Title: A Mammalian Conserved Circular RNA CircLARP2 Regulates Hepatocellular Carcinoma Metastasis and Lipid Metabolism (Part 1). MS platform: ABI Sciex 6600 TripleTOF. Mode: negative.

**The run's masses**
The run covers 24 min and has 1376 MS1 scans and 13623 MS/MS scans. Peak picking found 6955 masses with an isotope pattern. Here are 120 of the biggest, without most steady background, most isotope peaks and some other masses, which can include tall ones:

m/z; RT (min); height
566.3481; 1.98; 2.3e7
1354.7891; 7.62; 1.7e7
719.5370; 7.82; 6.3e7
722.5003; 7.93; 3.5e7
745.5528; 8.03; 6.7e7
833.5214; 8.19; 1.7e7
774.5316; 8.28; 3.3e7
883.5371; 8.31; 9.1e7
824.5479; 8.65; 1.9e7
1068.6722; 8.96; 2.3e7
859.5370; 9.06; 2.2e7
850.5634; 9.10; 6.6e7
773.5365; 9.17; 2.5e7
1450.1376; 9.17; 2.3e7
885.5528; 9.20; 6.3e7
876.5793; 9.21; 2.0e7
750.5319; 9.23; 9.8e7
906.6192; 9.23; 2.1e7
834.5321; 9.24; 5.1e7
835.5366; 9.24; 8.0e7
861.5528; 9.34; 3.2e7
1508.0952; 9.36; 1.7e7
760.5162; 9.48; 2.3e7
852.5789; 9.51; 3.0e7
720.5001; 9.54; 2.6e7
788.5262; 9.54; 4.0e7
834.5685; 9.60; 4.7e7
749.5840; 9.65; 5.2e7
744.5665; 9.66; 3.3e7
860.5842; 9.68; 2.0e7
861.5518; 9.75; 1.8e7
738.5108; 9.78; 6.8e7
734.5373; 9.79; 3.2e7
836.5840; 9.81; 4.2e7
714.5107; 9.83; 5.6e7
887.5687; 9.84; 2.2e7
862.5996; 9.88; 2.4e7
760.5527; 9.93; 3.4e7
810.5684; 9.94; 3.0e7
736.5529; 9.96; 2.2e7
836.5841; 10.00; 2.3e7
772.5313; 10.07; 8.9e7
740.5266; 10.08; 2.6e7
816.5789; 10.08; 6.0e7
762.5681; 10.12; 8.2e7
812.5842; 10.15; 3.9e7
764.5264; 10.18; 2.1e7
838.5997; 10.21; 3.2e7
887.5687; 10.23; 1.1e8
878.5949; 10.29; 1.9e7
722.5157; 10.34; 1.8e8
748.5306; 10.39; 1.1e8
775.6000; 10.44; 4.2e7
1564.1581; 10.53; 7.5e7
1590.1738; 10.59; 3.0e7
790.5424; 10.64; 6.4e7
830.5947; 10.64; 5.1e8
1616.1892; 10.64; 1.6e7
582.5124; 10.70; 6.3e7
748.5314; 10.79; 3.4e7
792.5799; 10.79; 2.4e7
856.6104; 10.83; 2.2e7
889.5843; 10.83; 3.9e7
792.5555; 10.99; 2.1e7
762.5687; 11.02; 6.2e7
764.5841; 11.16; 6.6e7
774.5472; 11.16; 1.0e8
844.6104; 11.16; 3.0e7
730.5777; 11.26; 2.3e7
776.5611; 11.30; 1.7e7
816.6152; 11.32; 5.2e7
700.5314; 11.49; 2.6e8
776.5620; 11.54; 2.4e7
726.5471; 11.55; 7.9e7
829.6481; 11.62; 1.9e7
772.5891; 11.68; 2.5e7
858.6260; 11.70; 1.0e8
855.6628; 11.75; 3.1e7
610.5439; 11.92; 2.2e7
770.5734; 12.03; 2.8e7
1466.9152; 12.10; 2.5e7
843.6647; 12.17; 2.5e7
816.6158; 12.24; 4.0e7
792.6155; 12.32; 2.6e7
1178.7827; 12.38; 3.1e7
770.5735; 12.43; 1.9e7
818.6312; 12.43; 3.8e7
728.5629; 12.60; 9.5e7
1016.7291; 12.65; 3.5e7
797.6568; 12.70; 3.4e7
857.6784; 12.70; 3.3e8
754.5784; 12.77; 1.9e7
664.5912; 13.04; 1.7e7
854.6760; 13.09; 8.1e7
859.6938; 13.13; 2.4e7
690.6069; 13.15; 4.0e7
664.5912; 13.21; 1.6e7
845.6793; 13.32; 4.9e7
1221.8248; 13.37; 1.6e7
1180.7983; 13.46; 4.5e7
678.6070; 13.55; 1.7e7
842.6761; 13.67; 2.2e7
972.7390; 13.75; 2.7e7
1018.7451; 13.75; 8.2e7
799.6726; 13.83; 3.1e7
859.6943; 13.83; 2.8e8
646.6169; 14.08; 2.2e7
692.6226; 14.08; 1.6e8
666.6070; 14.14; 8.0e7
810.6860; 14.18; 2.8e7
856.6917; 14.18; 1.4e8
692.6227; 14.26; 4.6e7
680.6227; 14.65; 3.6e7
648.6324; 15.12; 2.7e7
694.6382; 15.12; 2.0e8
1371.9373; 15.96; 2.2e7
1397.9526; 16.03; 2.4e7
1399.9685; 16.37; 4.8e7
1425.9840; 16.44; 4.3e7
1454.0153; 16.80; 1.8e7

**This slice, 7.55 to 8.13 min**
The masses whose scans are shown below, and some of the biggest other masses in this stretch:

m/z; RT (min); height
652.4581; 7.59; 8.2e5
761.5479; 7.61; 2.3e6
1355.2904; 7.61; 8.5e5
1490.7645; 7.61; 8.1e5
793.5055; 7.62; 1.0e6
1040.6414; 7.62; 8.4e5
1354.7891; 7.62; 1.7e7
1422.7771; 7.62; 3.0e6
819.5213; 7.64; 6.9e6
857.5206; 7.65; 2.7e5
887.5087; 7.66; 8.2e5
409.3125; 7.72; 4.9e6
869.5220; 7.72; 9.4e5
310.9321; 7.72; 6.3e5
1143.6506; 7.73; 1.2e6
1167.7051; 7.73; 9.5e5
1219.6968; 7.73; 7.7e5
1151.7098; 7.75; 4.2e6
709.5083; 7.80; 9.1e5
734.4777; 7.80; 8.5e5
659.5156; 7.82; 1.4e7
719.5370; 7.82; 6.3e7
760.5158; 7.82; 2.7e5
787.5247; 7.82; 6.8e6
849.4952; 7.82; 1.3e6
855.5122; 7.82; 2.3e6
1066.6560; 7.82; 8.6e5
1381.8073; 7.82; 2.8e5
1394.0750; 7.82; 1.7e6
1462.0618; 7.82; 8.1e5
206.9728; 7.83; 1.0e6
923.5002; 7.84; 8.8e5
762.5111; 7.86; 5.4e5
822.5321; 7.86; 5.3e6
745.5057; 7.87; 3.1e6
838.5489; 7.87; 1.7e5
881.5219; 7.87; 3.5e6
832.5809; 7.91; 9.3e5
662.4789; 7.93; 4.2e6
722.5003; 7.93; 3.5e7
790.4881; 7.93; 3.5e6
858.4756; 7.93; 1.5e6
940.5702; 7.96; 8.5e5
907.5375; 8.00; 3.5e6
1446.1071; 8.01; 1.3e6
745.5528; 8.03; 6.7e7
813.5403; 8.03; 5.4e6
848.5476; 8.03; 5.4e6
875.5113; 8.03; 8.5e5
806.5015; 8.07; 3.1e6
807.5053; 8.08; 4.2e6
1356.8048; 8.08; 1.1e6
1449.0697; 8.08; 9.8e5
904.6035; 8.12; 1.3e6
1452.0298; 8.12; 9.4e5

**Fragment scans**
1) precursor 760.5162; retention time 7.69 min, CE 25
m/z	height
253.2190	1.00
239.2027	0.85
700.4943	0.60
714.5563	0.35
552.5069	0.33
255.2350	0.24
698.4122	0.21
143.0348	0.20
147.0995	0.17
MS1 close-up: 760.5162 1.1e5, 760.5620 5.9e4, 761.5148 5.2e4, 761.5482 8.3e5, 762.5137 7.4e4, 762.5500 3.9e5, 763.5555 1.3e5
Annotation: Level 3: PC 15:1_16:1 | C39H74NO8P | [M+HCOO]-. Double-bond positions are not determined.
Peak assignments:
m/z 143.0348 C6H7O4-
m/z 239.2027 C15H27O2-
m/z 253.2190 C16H29O2-
m/z 700.4943 C38H71NO8P- (loss of C2H4O2)

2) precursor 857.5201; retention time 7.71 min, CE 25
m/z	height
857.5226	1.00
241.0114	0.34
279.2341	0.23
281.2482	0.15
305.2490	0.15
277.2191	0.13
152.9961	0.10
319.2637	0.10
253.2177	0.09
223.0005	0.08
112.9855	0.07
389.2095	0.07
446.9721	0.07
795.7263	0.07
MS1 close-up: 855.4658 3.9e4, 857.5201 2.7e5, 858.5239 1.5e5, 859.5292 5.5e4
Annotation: Level 3: PI 36:4 | C45H79O13P | [M-H]-.
Peak assignments:
m/z 152.9961 C3H6O5P-
m/z 253.2177 C16H29O2-
m/z 277.2191 C18H29O2-
m/z 279.2341 C18H31O2-
m/z 305.2490 C20H33O2-
m/z 857.5226 precursor

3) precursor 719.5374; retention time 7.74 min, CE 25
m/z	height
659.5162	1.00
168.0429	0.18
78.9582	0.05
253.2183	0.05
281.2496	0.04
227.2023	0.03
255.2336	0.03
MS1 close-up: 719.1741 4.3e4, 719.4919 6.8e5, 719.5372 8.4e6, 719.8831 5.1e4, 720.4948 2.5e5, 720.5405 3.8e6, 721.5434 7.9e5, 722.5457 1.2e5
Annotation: Lipid: SM 32:1;O2 (C37H75N2O6P, [M+HCOO]-).
Peak assignments:
m/z 168.0429 C4H11NO4P-
m/z 253.2183 C16H29O2-
m/z 281.2496 C18H33O2-
m/z 659.5162 C36H72N2O6P- (loss of C2H4O2)

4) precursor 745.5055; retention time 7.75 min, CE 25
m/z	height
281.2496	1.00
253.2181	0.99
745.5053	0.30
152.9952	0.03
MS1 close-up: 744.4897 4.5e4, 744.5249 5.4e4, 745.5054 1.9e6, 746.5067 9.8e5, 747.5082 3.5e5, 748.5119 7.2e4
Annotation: Ion C40H74O10P-, likely [M-H]- of C40H75O10P; structure open.
Peak assignments:
m/z 253.2181 C16H29O2-
m/z 281.2496 C18H33O2-
m/z 745.5053 precursor

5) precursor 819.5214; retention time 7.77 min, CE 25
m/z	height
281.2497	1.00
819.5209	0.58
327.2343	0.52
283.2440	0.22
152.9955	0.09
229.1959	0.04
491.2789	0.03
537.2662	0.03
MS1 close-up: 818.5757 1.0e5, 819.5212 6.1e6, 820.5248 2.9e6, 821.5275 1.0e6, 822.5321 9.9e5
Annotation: PG 18:1_22:6, C46H77O10P, [M-H]-; phosphatidylglycerol (or its isomer BMP) by its class-specific fragments. Double-bond positions are not determined.
Peak assignments:
m/z 152.9955 C3H6O5P-
m/z 229.1959 C17H25-
m/z 281.2497 C18H33O2-
m/z 283.2440 C21H31-
m/z 327.2343 C22H31O2-
m/z 819.5209 precursor

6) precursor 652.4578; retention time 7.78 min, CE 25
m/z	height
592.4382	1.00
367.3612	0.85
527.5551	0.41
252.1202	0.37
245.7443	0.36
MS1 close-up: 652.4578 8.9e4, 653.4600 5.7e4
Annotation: Level 3: LPC 24:0 | C32H66NO7P | [M+HCOO]-.
Peak assignments:
m/z 592.4382 C31H63NO7P- (loss of C2H4O2)

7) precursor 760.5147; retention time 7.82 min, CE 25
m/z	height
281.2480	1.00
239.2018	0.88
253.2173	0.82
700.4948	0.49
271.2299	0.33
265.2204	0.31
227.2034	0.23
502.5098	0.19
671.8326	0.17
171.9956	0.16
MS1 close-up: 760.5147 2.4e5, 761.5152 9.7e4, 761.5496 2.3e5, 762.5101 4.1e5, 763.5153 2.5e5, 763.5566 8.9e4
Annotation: The fragments point to phosphatidylcholine: PC 15:1_16:1, C39H74NO8P, [M+HCOO]-.
Peak assignments:
m/z 239.2018 C15H27O2-
m/z 253.2173 C16H29O2-
m/z 700.4948 C38H71NO8P- (loss of C2H4O2)

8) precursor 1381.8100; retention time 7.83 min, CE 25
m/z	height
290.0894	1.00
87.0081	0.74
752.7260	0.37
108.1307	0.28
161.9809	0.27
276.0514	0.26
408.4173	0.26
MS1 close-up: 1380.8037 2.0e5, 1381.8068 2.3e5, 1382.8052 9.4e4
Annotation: Ion formula probably C67H118N3O26-. The selected precursor is its M+1 isotope peak.

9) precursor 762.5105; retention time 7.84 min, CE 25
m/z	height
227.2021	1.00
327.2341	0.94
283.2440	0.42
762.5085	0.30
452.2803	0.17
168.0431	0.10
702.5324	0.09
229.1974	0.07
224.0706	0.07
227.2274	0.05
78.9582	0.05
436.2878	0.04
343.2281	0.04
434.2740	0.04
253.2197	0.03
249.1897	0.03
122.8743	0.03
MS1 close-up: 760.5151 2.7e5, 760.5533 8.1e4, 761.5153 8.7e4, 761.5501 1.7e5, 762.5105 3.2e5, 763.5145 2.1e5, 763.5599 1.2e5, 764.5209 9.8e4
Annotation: Ion C43H73NO8P-, likely [M-H]- of C43H74NO8P; structure open.
Peak assignments:
m/z 168.0431 C4H11NO4P-
m/z 224.0706 C7H15NO5P-
m/z 227.2021 C14H27O2-
m/z 229.1974 C17H25-
m/z 283.2440 C21H31-
m/z 327.2341 C22H31O2-
m/z 343.2281 C22H31O3-
m/z 436.2878 C28H38NO3-
m/z 452.2803 C21H43NO7P-
m/z 762.5085 precursor
Candidates for C43H74NO8P [M-H]-, with the chance of each:
0.17 CCC=CCC=CCC=CCC=CCC=CCC=CCCC(=O)OC(COC(=O)CCCCCCCCCCCCC)COP(=O)(O)OCCN(C)C
0.15 CCC=CCC=CCC=CCC=CCC=CCC=CCCC(=O)OCC(COP(=O)(O)OCCN(C)C)OC(=O)CCCCCCCCCCCCC
0.68 not listed

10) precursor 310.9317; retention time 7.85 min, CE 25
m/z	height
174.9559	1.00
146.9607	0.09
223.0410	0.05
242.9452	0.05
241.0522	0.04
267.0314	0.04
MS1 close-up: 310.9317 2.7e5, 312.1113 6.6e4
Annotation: Reads as inorganic or metal-containing ion.

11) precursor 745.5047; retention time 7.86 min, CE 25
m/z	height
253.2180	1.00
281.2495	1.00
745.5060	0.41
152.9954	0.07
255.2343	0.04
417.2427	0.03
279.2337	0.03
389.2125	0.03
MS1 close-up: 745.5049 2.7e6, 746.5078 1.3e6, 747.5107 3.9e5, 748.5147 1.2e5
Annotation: Fragments are those of a phosphatidylglycerol (or its isomer BMP). Mass fits PG 16:1_18:1, C40H75O10P, as [M-H]-.
Peak assignments:
m/z 152.9954 C3H6O5P-
m/z 253.2180 C16H29O2-
m/z 281.2495 C18H33O2-
m/z 745.5060 precursor

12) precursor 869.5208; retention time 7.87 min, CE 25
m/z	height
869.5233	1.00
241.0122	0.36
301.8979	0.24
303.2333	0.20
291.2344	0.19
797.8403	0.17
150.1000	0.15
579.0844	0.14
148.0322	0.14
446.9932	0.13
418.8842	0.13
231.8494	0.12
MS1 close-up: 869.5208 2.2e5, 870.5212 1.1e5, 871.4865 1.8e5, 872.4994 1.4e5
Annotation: Ion formula probably C46H78O13P-.

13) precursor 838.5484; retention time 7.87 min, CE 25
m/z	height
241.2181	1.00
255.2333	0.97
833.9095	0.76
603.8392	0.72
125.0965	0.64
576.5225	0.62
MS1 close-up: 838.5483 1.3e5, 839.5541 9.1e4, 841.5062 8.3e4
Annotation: Ion formula probably C42H81NO13P-. Another ion of the same compound would help confirm this.
Peak assignments:
m/z 241.2181 C15H29O2-
m/z 255.2333 C16H31O2-
m/z 576.5225 C33H70NO6-

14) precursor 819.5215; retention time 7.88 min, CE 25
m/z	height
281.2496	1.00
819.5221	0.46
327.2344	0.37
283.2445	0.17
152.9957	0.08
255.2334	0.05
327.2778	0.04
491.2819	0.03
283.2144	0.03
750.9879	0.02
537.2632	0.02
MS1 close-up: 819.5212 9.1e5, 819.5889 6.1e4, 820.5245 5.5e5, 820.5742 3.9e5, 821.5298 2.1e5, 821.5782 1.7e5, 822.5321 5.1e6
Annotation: PG 18:1_22:6, C46H77O10P, [M-H]-; phosphatidylglycerol (or its isomer BMP) by its class-specific fragments.
Peak assignments:
m/z 152.9957 C3H6O5P-
m/z 255.2334 C16H31O2-
m/z 281.2496 C18H33O2-
m/z 283.2445 C21H31-
m/z 327.2344 C22H31O2-
m/z 819.5221 precursor

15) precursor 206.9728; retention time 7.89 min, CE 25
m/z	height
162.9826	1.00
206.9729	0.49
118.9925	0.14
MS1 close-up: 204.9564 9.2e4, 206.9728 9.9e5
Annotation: Reads as inorganic or metal-containing ion.

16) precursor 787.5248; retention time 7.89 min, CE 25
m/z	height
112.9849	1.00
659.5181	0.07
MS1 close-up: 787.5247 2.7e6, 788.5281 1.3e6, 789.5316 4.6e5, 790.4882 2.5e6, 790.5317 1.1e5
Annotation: Elutes with scan 3, and the two masses fit one molecule, C37H75N2O6P, as [M+HCOO]- there and [M+HCOO+HCOONa]- here. That would make the ion C39H77N2NaO10P-.

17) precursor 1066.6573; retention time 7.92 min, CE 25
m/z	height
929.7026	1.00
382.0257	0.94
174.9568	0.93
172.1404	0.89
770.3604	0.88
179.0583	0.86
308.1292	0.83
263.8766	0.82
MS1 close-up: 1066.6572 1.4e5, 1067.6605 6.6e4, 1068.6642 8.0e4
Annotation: Ion formula probably C53H96NO20-. Much of the strong signal is not assigned to this ion.

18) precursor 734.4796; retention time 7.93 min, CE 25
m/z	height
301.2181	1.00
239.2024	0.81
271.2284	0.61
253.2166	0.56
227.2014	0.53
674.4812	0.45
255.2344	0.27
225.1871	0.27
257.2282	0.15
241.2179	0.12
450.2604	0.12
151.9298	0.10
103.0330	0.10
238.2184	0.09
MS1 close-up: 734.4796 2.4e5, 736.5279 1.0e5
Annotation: Ion C41H69NO8P-, likely [M-H]- of C41H70NO8P; structure open. Class: Glycerophospholipids.
Peak assignments:
m/z 225.1871 C14H25O2-
m/z 227.2014 C14H27O2-
m/z 238.2184 C15H28NO-
m/z 239.2024 C15H27O2-
m/z 241.2179 C15H29O2-
m/z 255.2344 C16H31O2-
m/z 257.2282 C19H29-
m/z 271.2284 C16H31O3-
m/z 301.2181 C20H29O2-

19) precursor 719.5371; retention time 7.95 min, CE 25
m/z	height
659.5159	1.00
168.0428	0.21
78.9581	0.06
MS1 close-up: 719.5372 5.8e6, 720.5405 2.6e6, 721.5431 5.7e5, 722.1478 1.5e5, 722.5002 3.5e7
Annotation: Lipid: SM 32:1;O2 (C37H75N2O6P, [M+HCOO]-).
Peak assignments:
m/z 168.0428 C4H11NO4P-
m/z 659.5159 C36H72N2O6P- (loss of C2H4O2)

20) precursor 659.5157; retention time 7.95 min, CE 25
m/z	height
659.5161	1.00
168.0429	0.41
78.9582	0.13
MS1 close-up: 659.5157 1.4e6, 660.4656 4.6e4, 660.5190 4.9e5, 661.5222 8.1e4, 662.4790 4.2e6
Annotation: This mass peaks at the same time as that of scan 3, which has this ion among its fragments, so it may be a piece broken off in the ion source. Going by this scan only: A weak lead: SM 31:1;O2, C36H73N2O6P, [M-H]-.
Peak assignments:
m/z 168.0429 C4H11NO4P-
m/z 659.5161 precursor

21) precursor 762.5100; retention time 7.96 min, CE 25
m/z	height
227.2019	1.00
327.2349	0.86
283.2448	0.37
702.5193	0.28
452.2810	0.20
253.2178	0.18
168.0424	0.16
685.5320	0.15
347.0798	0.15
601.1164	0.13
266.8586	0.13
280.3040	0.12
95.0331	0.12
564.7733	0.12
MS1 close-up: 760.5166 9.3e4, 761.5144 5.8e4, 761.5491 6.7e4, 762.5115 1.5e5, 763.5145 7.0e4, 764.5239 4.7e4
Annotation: Ion C43H73NO8P-, likely [M-H]- of C43H74NO8P; structure open. Class: Glycerophospholipids.
Peak assignments:
m/z 168.0424 C8H8O4-•
m/z 227.2019 C14H27O2-
m/z 253.2178 C16H29O2-
m/z 283.2448 C21H31-
m/z 327.2349 C22H31O2-
Candidates for C43H74NO8P [M-H]-, with the chance of each:
0.17 CCC=CCC=CCC=CCC=CCC=CCC=CCCC(=O)OC(COC(=O)CCCCCCCCCCCCC)COP(=O)(O)OCCN(C)C
0.15 CCC=CCC=CCC=CCC=CCC=CCC=CCCC(=O)OCC(COP(=O)(O)OCCN(C)C)OC(=O)CCCCCCCCCCCCC
0.68 not listed

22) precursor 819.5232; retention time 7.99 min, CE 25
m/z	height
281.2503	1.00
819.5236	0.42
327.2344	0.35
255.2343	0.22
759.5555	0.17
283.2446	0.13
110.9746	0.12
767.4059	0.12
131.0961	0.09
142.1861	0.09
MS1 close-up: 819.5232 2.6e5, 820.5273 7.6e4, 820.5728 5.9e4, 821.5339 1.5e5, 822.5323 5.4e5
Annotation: The ion is C46H76O10P-. Class: Glycerophospholipids.
Peak assignments:
m/z 255.2343 C16H31O2-
m/z 281.2503 C18H33O2-
m/z 283.2446 C21H31-
m/z 327.2344 C22H31O2-
m/z 819.5236 precursor

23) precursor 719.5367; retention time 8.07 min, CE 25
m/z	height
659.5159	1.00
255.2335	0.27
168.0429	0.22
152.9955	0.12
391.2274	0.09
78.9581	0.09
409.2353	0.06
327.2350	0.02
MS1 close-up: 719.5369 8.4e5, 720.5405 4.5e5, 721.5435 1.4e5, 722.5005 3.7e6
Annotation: Fragments are those of a sphingomyelin. Mass fits SM 32:1;O2, C37H75N2O6P, as [M+HCOO]-. Sum composition; the individual chains are not resolved.
Peak assignments:
m/z 168.0429 C4H11NO4P-
m/z 255.2335 C16H31O2-
m/z 391.2274 C19H36O6P-
m/z 659.5159 C36H72N2O6P- (loss of C2H4O2)

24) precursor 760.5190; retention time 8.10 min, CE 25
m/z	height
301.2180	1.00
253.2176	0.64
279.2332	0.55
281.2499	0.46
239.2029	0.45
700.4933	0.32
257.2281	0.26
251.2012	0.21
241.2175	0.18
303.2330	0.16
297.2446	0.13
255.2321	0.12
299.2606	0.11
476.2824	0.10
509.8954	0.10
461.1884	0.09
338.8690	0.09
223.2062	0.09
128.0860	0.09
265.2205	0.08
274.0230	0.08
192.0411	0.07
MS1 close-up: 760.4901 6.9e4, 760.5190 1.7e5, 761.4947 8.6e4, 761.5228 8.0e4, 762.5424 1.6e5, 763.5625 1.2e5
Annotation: PC 31:2, C39H74NO8P, [M+HCOO]-; phosphatidylcholine by its class-specific fragments.
Peak assignments:
m/z 239.2029 C15H27O2-
m/z 241.2175 C15H29O2-
m/z 253.2176 C16H29O2-
m/z 257.2281 C19H29-
m/z 279.2332 C18H31O2-
m/z 281.2499 C18H33O2-
m/z 297.2446 C18H33O3-
m/z 299.2606 C18H35O3-
m/z 301.2180 C20H29O2-
m/z 303.2330 C20H31O2-
m/z 700.4933 C38H71NO8P- (loss of C2H4O2)

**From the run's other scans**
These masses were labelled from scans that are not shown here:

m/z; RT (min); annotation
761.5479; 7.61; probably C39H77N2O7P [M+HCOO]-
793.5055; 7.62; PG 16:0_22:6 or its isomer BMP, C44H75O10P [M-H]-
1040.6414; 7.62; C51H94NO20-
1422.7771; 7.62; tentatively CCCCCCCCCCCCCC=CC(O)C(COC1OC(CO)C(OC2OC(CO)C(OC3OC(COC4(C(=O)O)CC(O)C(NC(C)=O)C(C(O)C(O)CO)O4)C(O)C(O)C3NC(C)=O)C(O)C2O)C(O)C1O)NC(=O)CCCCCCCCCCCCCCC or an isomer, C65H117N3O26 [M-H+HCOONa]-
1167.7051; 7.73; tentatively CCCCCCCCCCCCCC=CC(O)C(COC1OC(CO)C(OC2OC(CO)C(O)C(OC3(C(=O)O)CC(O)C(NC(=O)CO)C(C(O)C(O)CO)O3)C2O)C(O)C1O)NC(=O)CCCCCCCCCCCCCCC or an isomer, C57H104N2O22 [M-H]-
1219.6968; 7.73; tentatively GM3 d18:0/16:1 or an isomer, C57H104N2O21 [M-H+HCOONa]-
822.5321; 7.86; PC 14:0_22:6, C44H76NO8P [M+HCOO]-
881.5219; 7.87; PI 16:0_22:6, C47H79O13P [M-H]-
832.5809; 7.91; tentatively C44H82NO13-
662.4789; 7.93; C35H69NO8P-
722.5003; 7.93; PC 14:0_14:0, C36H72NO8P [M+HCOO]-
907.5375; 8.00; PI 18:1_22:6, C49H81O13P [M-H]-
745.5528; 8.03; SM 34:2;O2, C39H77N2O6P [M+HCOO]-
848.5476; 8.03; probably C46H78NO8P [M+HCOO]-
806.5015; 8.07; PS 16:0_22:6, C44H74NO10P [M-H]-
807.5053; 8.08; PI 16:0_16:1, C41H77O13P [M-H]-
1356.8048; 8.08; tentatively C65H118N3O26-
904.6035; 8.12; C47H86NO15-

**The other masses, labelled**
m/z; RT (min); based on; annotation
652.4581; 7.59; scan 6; LPC 24:0, C32H66NO7P [M+HCOO]-
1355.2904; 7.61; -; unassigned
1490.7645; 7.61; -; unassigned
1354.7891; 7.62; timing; probably [M-H]- of the molecule that gives 1422.7771 (C65H117N3O26)
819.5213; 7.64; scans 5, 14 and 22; PG 18:1_22:6 or its isomer BMP, C46H77O10P [M-H]-
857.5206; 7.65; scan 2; PI 36:4, C45H79O13P [M-H]-
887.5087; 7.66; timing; probably [M-H+HCOONa]- of the molecule that gives 819.5213 (PG 18:1_22:6 or its isomer BMP)
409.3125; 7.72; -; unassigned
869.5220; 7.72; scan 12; tentatively C46H78O13P-
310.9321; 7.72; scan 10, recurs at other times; probably an inorganic or metal-containing ion (perhaps background, or a peak's tail)
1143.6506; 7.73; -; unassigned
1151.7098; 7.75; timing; probably [M-H]- of the molecule that gives 1219.6968 (tentatively GM3 d18:0/16:1 or an isomer)
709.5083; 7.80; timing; probably [M+Cl]- of the molecule that gives 719.5370 (SM 32:1;O2)
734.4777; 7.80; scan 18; probably C41H70NO8P [M-H]-
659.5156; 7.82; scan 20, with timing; tentatively SM 31:1;O2, C36H73N2O6P [M-H]-, though it may just be an in-source fragment of the molecule that gives 719.5370 (SM 32:1;O2)
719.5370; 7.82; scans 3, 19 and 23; SM 32:1;O2, C37H75N2O6P [M+HCOO]-
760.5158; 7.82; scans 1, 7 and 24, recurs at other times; PC 15:1_16:1, C39H74NO8P [M+HCOO]- (perhaps background, or a peak's tail)
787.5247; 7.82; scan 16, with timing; probably [M+HCOO+HCOONa]- of the molecule that gives 719.5370 (SM 32:1;O2)
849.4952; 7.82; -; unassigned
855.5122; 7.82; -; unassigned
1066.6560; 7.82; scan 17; tentatively C53H96NO20- (the spectrum may be mixed)
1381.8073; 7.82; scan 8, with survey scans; probably an isotope peak of 1380.8043
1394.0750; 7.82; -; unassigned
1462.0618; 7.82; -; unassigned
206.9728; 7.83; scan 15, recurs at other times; probably an inorganic or metal-containing ion (perhaps background, or a peak's tail)
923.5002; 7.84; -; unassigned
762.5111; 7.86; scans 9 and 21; probably C43H74NO8P [M-H]-
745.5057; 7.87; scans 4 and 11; PG 16:1_18:1 or its isomer BMP, C40H75O10P [M-H]-
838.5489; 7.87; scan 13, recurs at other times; tentatively C42H81NO13P- (perhaps background, or a peak's tail)
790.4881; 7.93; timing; probably [M+HCOO+HCOONa]- of the molecule that gives 722.5003 (PC 14:0_14:0)
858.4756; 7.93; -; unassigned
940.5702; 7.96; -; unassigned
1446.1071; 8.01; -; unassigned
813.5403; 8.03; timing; probably [M+HCOO+HCOONa]- of the molecule that gives 745.5528 (SM 34:2;O2)
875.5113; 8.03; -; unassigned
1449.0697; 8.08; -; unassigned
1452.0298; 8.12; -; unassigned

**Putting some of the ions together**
- At 7.62 min, 2 masses probably come from one molecule, tentatively CCCCCCCCCCCCCC=CC(O)C(COC1OC(CO)C(OC2OC(CO)C(OC3OC(COC4(C(=O)O)CC(O)C(NC(C)=O)C(C(O)C(O)CO)O4)C(O)C(O)C3NC(C)=O)C(O)C2O)C(O)C1O)NC(=O)CCCCCCCCCCCCCCC or an isomer (C65H117N3O26): 1422.7771 [M-H+HCOONa]- and 1354.7891 [M-H]-.
- At 7.64 min, 2 masses probably come from one molecule, PG 18:1_22:6 or its isomer BMP (C46H77O10P): 819.5213 [M-H]- and 887.5087 [M-H+HCOONa]-.
- At 7.73 min, 2 masses probably come from one molecule, tentatively GM3 d18:0/16:1 or an isomer (C57H104N2O21): 1219.6968 [M-H+HCOONa]- and 1151.7098 [M-H]-.
- At 7.82 min, 3 masses probably come from one molecule, SM 32:1;O2 (C37H75N2O6P): 719.5370 [M+HCOO]-, 709.5083 [M+Cl]- and 787.5247 [M+HCOO+HCOONa]-.
- At 7.93 min, 2 masses probably come from one molecule, PC 14:0_14:0 (C36H72NO8P): 722.5003 [M+HCOO]- and 790.4881 [M+HCOO+HCOONa]-.
- At 8.03 min, 2 masses probably come from one molecule, SM 34:2;O2 (C39H77N2O6P): 745.5528 [M+HCOO]- and 813.5403 [M+HCOO+HCOONa]-.